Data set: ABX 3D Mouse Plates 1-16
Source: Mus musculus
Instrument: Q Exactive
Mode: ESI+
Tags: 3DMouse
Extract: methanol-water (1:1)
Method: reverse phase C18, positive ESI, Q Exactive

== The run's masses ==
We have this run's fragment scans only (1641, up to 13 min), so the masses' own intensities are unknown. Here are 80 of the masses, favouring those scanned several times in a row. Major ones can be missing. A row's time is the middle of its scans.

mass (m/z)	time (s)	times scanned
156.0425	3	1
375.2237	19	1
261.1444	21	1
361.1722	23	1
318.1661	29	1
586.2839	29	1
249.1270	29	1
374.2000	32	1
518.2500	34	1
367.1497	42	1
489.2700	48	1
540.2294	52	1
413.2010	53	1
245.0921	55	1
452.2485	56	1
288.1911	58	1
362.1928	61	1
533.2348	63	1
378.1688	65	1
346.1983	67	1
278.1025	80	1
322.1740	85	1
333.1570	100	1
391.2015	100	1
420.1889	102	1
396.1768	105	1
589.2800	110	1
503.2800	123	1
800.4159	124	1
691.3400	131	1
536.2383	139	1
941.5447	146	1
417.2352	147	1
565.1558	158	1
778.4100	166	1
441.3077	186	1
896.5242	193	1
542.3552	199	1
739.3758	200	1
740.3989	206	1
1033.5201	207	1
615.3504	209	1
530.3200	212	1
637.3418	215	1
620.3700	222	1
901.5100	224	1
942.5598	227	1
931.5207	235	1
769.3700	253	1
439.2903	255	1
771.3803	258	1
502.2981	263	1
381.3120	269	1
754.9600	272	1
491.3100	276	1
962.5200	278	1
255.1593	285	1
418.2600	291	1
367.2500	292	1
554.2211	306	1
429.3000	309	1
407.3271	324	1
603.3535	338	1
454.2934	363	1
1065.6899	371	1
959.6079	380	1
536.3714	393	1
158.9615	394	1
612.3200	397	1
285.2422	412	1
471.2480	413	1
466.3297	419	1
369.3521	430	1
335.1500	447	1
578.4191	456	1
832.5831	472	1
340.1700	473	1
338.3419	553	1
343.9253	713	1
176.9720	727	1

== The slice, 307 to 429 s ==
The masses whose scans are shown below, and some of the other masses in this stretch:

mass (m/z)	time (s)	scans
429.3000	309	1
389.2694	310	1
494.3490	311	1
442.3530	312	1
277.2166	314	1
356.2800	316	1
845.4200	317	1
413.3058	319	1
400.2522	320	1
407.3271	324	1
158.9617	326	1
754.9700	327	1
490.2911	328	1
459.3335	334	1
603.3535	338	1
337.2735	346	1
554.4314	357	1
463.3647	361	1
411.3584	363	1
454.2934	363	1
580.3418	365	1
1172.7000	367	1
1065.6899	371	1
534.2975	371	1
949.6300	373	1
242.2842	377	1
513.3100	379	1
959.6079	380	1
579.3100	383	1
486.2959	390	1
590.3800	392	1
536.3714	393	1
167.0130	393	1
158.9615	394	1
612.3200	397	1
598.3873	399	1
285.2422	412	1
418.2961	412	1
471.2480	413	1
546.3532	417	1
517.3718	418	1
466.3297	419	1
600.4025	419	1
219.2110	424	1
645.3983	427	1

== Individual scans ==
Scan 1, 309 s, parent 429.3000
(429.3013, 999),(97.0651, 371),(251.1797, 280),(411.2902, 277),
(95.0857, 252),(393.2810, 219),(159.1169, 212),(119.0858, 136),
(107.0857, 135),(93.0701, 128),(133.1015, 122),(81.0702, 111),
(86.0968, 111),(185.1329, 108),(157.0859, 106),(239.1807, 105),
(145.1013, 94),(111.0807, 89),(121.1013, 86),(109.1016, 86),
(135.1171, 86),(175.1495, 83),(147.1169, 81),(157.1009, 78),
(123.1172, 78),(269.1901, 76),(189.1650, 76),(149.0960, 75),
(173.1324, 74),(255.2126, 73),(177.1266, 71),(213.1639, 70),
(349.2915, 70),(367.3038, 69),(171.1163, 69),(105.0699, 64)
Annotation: Formula only (level 4): ion C27H41O4+; adduct uncertain.
Peak formulas, by exact mass:
m/z 81.0702 C6H9+
m/z 93.0701 C7H9+
m/z 95.0857 C7H11+
m/z 97.0651 C6H9O+
m/z 105.0699 C8H9+
m/z 107.0857 C8H11+
m/z 109.1016 C8H13+
m/z 111.0807 C7H11O+
m/z 119.0858 C9H11+
m/z 121.1013 C9H13+
m/z 123.1172 C9H15+
m/z 133.1015 C10H13+
m/z 135.1171 C10H15+
m/z 145.1013 C11H13+
m/z 147.1169 C11H15+
m/z 149.0960 C10H13O+
m/z 157.0859 C8H13O3+
m/z 157.1009 C12H13+
m/z 159.1169 C12H15+
m/z 171.1163 C13H15+
m/z 173.1324 C13H17+
m/z 185.1329 C14H17+
m/z 189.1650 C14H21+
m/z 213.1639 C16H21+
m/z 239.1807 C18H23+
m/z 251.1797 C19H23+
m/z 269.1901 C19H25O+
m/z 393.2810 C27H37O2+ (2 H2O lost)
m/z 411.2902 C27H39O3+ (H2O lost)
m/z 429.3013 precursor

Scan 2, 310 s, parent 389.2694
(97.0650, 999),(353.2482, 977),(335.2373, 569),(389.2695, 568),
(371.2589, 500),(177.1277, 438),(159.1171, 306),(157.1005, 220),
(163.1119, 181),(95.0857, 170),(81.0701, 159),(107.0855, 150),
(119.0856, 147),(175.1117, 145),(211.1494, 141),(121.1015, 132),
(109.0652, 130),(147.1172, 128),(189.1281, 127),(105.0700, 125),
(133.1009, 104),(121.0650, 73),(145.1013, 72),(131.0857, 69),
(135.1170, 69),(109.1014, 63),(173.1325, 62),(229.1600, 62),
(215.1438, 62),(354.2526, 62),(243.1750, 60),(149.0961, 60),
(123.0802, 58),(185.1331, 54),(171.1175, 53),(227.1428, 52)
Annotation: The ion is C24H37O4+. (p = 1.00). Likely class: Steroids and steroid derivatives.
Peak formulas, by exact mass:
m/z 81.0701 C6H9+
m/z 95.0857 C7H11+
m/z 97.0650 C6H9O+
m/z 105.0700 C8H9+
m/z 107.0855 C8H11+
m/z 109.0652 C7H9O+
m/z 109.1014 C8H13+
m/z 119.0856 C9H11+
m/z 121.0650 C8H9O+
m/z 121.1015 C9H13+
m/z 123.0802 C8H11O+
m/z 131.0857 C10H11+
m/z 133.1009 C10H13+
m/z 135.1170 C10H15+
m/z 145.1013 C11H13+
m/z 147.1172 C11H15+
m/z 149.0961 C10H13O+
m/z 157.1005 C12H13+
m/z 159.1171 C12H15+
m/z 163.1119 C11H15O+
m/z 171.1175 C13H15+
m/z 173.1325 C13H17+
m/z 175.1117 C12H15O+
m/z 177.1277 C12H17O+
m/z 185.1331 C14H17+
m/z 189.1281 C13H17O+
m/z 211.1494 C16H19+
m/z 215.1438 C15H19O+
m/z 227.1428 C16H19O+
m/z 229.1600 C16H21O+
m/z 243.1750 C17H23O+
m/z 335.2373 C24H31O+ (3 H2O lost)
m/z 353.2482 C24H33O2+ (2 H2O lost)
m/z 371.2589 C24H35O3+ (H2O lost)
m/z 389.2695 precursor

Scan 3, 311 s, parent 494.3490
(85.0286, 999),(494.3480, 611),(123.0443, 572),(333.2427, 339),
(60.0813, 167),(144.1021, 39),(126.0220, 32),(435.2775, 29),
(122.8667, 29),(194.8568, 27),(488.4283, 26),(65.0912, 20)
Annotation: CAR 21:4;O2, C28H47NO6, [M+H]+; acylcarnitine by its class-specific fragments.
Peak formulas, by exact mass:
m/z 60.0813 C3H10N+
m/z 85.0286 C4H5O2+
m/z 123.0443 C7H7O2+
m/z 333.2427 C21H33O3+
m/z 494.3480 precursor

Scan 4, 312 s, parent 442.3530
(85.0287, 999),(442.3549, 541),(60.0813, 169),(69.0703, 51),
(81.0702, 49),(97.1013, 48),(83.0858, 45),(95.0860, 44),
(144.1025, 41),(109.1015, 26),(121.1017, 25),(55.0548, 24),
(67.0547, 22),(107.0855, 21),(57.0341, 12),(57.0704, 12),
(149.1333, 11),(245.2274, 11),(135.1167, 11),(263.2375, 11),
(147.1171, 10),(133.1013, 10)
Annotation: CAR 18:1;O, C25H47NO5, [M+H]+; acylcarnitine by its class-specific fragments.
Peak formulas, by exact mass:
m/z 60.0813 C3H10N+
m/z 69.0703 C5H9+
m/z 81.0702 C6H9+
m/z 83.0858 C6H11+
m/z 85.0287 C4H5O2+
m/z 95.0860 C7H11+
m/z 97.1013 C7H13+
m/z 144.1025 C7H14NO2+
m/z 442.3549 precursor

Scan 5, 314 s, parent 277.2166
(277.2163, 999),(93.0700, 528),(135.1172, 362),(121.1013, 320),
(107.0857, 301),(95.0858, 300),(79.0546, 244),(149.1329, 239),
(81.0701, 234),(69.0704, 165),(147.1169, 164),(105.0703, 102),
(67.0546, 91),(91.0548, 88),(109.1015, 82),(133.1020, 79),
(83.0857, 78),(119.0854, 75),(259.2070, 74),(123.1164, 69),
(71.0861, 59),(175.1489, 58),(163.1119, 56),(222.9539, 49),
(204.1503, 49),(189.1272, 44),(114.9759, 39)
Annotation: The ion is C18H29O2+. (p = 1.00). Likely class: Fatty Acyls. May be an in-source fragment.
Peak formulas, by exact mass:
m/z 67.0546 C5H7+
m/z 69.0704 C5H9+
m/z 71.0861 C5H11+
m/z 79.0546 C6H7+
m/z 81.0701 C6H9+
m/z 83.0857 C6H11+
m/z 91.0548 C7H7+
m/z 93.0700 C7H9+
m/z 95.0858 C7H11+
m/z 105.0703 C8H9+
m/z 107.0857 C8H11+
m/z 109.1015 C8H13+
m/z 119.0854 C9H11+
m/z 121.1013 C9H13+
m/z 123.1164 C9H15+
m/z 133.1020 C10H13+
m/z 135.1172 C10H15+
m/z 147.1169 C11H15+
m/z 149.1329 C11H17+
m/z 163.1119 C11H15O+
m/z 175.1489 C13H19+
m/z 189.1272 C13H17O+ (C5H12O lost)
m/z 259.2070 C18H27O+ (H2O lost)
m/z 277.2163 precursor

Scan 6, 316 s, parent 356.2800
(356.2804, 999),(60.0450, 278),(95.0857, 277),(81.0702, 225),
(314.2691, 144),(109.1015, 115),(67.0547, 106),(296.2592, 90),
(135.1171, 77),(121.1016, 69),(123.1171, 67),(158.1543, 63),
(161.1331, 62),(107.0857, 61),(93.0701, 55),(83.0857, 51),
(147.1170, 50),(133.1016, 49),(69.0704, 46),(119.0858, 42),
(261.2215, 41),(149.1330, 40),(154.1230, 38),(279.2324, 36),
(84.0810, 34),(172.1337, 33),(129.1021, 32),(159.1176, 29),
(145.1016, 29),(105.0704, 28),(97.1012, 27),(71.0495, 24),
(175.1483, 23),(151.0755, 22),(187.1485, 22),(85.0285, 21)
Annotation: C20H38NO4+; most likely C20H37NO4 as [M+H]+. No structure assigned. (p = 0.77).
Peak formulas, by exact mass:
m/z 60.0450 C2H6NO+
m/z 67.0547 C5H7+
m/z 69.0704 C5H9+
m/z 71.0495 C4H7O+
m/z 81.0702 C6H9+
m/z 83.0857 C6H11+
m/z 84.0810 C5H10N+
m/z 85.0285 C4H5O2+
m/z 93.0701 C7H9+
m/z 95.0857 C7H11+
m/z 97.1012 C7H13+
m/z 105.0704 C8H9+
m/z 107.0857 C8H11+
m/z 109.1015 C8H13+
m/z 119.0858 C9H11+
m/z 121.1016 C9H13+
m/z 123.1171 C9H15+
m/z 133.1016 C10H13+
m/z 135.1171 C10H15+
m/z 145.1016 C11H13+
m/z 147.1170 C11H15+
m/z 149.1330 C11H17+
m/z 151.0755 C9H11O2+
m/z 154.1230 C9H16NO+
m/z 158.1543 C9H20NO+
m/z 159.1176 C12H15+
m/z 161.1331 C12H17+
m/z 172.1337 C9H18NO2+
m/z 175.1483 C13H19+
m/z 187.1485 C14H19+
m/z 261.2215 C18H29O+
m/z 279.2324 C18H31O2+ (C2H7NO2 lost)
m/z 296.2592 C18H34NO2+ (C2H4O2 lost)
m/z 314.2691 C18H36NO3+ (C2H2O lost)
m/z 356.2804 precursor

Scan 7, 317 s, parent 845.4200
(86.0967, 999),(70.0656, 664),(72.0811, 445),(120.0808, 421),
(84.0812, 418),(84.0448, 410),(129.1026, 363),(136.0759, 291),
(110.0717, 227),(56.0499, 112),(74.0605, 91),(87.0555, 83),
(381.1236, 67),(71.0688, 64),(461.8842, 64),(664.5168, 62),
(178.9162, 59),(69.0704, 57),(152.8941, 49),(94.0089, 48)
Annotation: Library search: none. Formula: undetermined. Fragments with one fitting formula: 136.0759 C8H10NO+, 129.1026 C6H13N2O+, 120.0808 C8H10N+, 110.0717 C5H8N3+, 87.0555 C3H7N2O+, 86.0967 C5H12N+, 84.0812 C5H10N+, 84.0448 C4H6NO+, 74.0605 C3H8NO+, 72.0811 C4H10N+, 70.0656 C4H8N+, 69.0704 C5H9+, 56.0499 C3H6N+.

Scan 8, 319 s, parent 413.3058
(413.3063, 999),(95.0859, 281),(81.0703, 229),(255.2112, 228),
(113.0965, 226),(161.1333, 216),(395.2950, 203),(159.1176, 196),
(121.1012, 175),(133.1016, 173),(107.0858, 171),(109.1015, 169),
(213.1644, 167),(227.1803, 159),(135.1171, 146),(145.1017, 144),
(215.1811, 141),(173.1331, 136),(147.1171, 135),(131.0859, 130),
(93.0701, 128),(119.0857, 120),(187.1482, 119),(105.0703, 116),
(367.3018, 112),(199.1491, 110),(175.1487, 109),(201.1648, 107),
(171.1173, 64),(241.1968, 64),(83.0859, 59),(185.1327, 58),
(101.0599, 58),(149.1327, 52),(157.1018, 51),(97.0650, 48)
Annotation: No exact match. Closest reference: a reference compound, CC(C=CC(=O)O)C1CCC2C3CCC4CC(O)CCC4(C)C3CC(O)C12C ([M+H-2H2O]+ 355.2632), shifted by +58.0419 (+C3H6O). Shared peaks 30, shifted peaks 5. Ion formula C27H41O3+. Treat the relationship as a lead only.
Peak formulas, by exact mass:
m/z 95.0859 C7H11+
m/z 105.0703 C8H9+
m/z 107.0858 C8H11+
m/z 109.1015 C8H13+
m/z 119.0857 C9H11+
m/z 121.1012 C9H13+
m/z 131.0859 C10H11+
m/z 133.1016 C10H13+
m/z 135.1171 C10H15+
m/z 145.1017 C11H13+
m/z 147.1171 C11H15+
m/z 149.1327 C11H17+
m/z 157.1018 C12H13+
m/z 159.1176 C12H15+
m/z 161.1333 C12H17+
m/z 171.1173 C13H15+
m/z 173.1331 C13H17+
m/z 175.1487 C13H19+
m/z 185.1327 C14H17+
m/z 187.1482 C14H19+
m/z 199.1491 C15H19+
m/z 201.1648 C15H21+
m/z 213.1644 C16H21+
m/z 227.1803 C17H23+
m/z 255.2112 C19H27+
m/z 395.2950 C27H39O2+ (H2O lost)
m/z 413.3063 precursor

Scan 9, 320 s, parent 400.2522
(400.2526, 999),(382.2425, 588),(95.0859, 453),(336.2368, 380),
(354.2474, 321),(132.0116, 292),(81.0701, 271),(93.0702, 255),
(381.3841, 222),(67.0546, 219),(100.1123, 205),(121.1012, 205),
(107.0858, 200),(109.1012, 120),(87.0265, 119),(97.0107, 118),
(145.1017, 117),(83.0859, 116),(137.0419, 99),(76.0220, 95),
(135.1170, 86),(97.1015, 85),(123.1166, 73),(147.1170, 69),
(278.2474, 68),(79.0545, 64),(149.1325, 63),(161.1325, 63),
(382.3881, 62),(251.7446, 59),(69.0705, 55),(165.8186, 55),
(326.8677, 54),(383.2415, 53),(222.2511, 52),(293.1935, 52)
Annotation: The ion is C21H38NO4S+. (p = 0.98).
Peak formulas, by exact mass:
m/z 67.0546 C5H7+
m/z 69.0705 C5H9+
m/z 76.0220 C2H6NS+
m/z 79.0545 C6H7+
m/z 81.0701 C6H9+
m/z 83.0859 C6H11+
m/z 87.0265 C4H7S+
m/z 93.0702 C7H9+
m/z 95.0859 C7H11+
m/z 97.0107 C5H5S+
m/z 97.1015 C7H13+
m/z 100.1123 C6H14N+
m/z 107.0858 C8H11+
m/z 109.1012 C8H13+
m/z 121.1012 C9H13+
m/z 123.1166 C9H15+
m/z 132.0116 C4H6NO2S+
m/z 135.1170 C10H15+
m/z 137.0419 C8H9S+
m/z 145.1017 C11H13+
m/z 147.1170 C11H15+
m/z 149.1325 C11H17+
m/z 161.1325 C12H17+
m/z 278.2474 C18H32NO+
m/z 293.1935 C18H29OS+
m/z 336.2368 C20H34NOS+ (CH2O2 + H2O lost)
m/z 354.2474 C20H36NO2S+ (CH2O2 lost)
m/z 382.2425 C21H36NO3S+ (H2O lost)
m/z 400.2526 precursor

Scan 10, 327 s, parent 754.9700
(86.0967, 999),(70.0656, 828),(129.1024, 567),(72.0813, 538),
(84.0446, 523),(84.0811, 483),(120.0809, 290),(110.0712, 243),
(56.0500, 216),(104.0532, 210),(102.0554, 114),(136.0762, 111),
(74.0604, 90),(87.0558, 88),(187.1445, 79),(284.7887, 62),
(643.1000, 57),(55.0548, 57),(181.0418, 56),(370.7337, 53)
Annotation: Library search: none. Formula: undetermined. Fragments with one fitting formula: 136.0762 C8H10NO+, 129.1024 C6H13N2O+, 120.0809 C8H10N+, 110.0712 C5H8N3+, 102.0554 C4H8NO2+, 87.0558 C3H7N2O+, 86.0967 C5H12N+, 84.0811 C5H10N+, 84.0446 C4H6NO+, 74.0604 C3H8NO+, 72.0813 C4H10N+, 70.0656 C4H8N+, 56.0500 C3H6N+, 55.0548 C4H7+.

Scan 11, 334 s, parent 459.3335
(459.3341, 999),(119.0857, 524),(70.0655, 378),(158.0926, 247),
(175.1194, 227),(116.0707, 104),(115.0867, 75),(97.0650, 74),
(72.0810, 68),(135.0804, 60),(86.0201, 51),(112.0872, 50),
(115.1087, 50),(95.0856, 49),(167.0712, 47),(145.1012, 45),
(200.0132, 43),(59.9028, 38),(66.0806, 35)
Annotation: The ion is C26H43N4O3+. (p = 0.94).
Peak formulas, by exact mass:
m/z 70.0655 C4H8N+
m/z 72.0810 C4H10N+
m/z 95.0856 C7H11+
m/z 97.0650 C6H9O+
m/z 112.0872 C5H10N3+
m/z 115.0867 C5H11N2O+
m/z 116.0707 C5H10NO2+
m/z 119.0857 C9H11+
m/z 135.0804 C9H11O+
m/z 145.1012 C11H13+
m/z 158.0926 C6H12N3O2+
m/z 167.0712 C9H11O3+
m/z 175.1194 C6H15N4O2+
m/z 459.3341 precursor

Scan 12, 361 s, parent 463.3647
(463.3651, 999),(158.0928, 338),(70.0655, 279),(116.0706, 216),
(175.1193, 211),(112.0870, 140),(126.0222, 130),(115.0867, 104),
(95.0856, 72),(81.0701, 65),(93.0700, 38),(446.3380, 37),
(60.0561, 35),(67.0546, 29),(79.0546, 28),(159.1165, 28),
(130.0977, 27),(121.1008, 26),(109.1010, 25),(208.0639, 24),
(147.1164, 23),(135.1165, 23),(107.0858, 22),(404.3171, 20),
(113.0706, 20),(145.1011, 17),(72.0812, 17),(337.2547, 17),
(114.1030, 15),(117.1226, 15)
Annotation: C26H47N4O3+; most likely C26H46N4O3 as [M+H]+. No structure assigned. (p = 0.97).
Peak formulas, by exact mass:
m/z 67.0546 C5H7+
m/z 70.0655 C4H8N+
m/z 72.0812 C4H10N+
m/z 79.0546 C6H7+
m/z 81.0701 C6H9+
m/z 93.0700 C7H9+
m/z 95.0856 C7H11+
m/z 107.0858 C8H11+
m/z 109.1010 C8H13+
m/z 112.0870 C5H10N3+
m/z 113.0706 C5H9N2O+
m/z 114.1030 C5H12N3+
m/z 115.0867 C5H11N2O+
m/z 116.0706 C5H10NO2+
m/z 121.1008 C9H13+
m/z 130.0977 C5H12N3O+
m/z 135.1165 C10H15+
m/z 145.1011 C11H13+
m/z 147.1164 C11H15+
m/z 158.0928 C6H12N3O2+
m/z 159.1165 C12H15+
m/z 175.1193 C6H15N4O2+
m/z 404.3171 C25H42NO3+ (CH5N3 lost)
m/z 446.3380 C26H44N3O3+ (NH3 lost)
m/z 463.3651 precursor

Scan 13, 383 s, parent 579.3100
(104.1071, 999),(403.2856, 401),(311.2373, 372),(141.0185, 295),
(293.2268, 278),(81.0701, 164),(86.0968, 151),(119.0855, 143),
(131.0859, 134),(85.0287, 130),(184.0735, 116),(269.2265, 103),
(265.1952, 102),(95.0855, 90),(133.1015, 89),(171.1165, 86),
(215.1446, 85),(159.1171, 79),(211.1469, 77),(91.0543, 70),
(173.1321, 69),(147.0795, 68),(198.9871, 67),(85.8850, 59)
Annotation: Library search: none. Ranked ion formulas (unconfirmed): C30H47N2O7S+ 0.26. Fragments with one fitting formula: 173.1321 C13H17+, 171.1165 C13H15+, 159.1171 C12H15+, 141.0185 C6H5O4+, 133.1015 C10H13+, 131.0859 C10H11+, 119.0855 C9H11+, 104.1071 C5H14NO+, 95.0855 C7H11+, 91.0543 C7H7+, 86.0968 C5H12N+, 85.0287 C4H5O2+, 81.0701 C6H9+.

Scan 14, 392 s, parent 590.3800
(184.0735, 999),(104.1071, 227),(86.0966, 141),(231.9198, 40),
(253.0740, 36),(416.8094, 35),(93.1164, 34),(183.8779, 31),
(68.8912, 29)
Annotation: C30H57NO8P+; most likely C30H56NO8P as [M+H]+. No structure assigned. (p = 0.95). Likely class: Glycerophospholipids.
Peak formulas, by exact mass:
m/z 86.0966 C5H12N+
m/z 104.1071 C5H14NO+
m/z 184.0735 C5H15NO4P+
Ranked candidates for C30H56NO8P [M+H]+:
CCCCCc1oc(CCCCCCCCCCC(=O)OCC(O)COP(=O)([O-])OCC[N+](C)(C)C)c(C)c1C (in silico) 13%
CCCCCc1oc(CCCCCCCCCCC(=O)OC(CO)COP(=O)([O-])OCC[N+](C)(C)C)c(C)c1C (in silico) 7%
not listed 80%

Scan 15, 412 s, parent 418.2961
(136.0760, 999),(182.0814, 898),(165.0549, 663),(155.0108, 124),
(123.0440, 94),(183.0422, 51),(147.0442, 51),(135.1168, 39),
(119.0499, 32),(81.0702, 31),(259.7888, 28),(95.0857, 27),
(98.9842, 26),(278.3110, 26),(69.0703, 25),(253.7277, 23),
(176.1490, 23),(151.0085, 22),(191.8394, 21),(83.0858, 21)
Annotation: C25H40NO4+; most likely C25H39NO4 as [M+H]+. No structure assigned. (p = 0.96). Likely class: Carboxylic acids and derivatives.
Peak formulas, by exact mass:
m/z 123.0440 C7H7O2+
m/z 136.0760 C8H10NO+
m/z 147.0442 C9H7O2+
m/z 165.0549 C9H9O3+
m/z 182.0814 C9H12NO3+

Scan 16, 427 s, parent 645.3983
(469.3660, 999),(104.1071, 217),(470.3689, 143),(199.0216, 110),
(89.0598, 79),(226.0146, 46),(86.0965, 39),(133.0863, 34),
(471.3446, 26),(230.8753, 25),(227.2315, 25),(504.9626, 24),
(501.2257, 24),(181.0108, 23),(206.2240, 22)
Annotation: C35H58NaO9+; most likely C35H58O9 as [M+Na]+. No structure assigned. (p = 0.93).
Peak formulas, by exact mass:
m/z 199.0216 C6H8NaO6+
m/z 469.3660 C29H50NaO3+

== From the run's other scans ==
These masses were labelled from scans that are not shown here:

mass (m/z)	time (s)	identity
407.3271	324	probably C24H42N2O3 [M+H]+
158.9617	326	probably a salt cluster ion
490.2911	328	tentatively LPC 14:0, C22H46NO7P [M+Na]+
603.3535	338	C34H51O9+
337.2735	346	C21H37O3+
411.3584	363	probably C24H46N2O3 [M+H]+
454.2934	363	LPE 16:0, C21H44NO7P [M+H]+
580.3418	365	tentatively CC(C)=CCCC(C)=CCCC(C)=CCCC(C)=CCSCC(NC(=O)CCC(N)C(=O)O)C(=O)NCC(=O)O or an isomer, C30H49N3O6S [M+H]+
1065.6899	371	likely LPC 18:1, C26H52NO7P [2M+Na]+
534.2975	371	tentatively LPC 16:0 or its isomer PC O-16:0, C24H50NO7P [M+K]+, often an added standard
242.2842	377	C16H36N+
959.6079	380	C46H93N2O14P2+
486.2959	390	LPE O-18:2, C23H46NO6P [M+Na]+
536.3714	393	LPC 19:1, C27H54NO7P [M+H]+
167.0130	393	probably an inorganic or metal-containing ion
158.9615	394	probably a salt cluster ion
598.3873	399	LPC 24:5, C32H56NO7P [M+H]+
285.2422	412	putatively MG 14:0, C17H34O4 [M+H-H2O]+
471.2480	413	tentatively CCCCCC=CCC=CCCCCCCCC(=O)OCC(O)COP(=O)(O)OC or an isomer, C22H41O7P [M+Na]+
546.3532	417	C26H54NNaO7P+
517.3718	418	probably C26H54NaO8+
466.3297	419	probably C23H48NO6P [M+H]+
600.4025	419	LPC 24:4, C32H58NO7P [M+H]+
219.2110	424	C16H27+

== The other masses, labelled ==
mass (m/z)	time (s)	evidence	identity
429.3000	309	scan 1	C27H41O4+
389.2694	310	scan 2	C24H37O4+
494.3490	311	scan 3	CAR 21:4;O2, C28H47NO6 [M+H]+
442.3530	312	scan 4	CAR 18:1;O, C25H47NO5 [M+H]+
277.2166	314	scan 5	C18H29O2+
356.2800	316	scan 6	probably C20H37NO4 [M+H]+
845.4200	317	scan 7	unassigned
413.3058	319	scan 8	C27H41O3+
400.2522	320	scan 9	C21H38NO4S+
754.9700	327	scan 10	unassigned
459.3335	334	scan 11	C26H43N4O3+
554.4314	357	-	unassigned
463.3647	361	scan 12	probably C26H46N4O3 [M+H]+
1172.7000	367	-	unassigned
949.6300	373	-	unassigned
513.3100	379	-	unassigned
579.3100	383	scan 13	unassigned
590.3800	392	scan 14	probably C30H56NO8P [M+H]+
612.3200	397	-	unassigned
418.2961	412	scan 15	probably C25H39NO4 [M+H]+
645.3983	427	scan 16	probably C35H58O9 [M+Na]+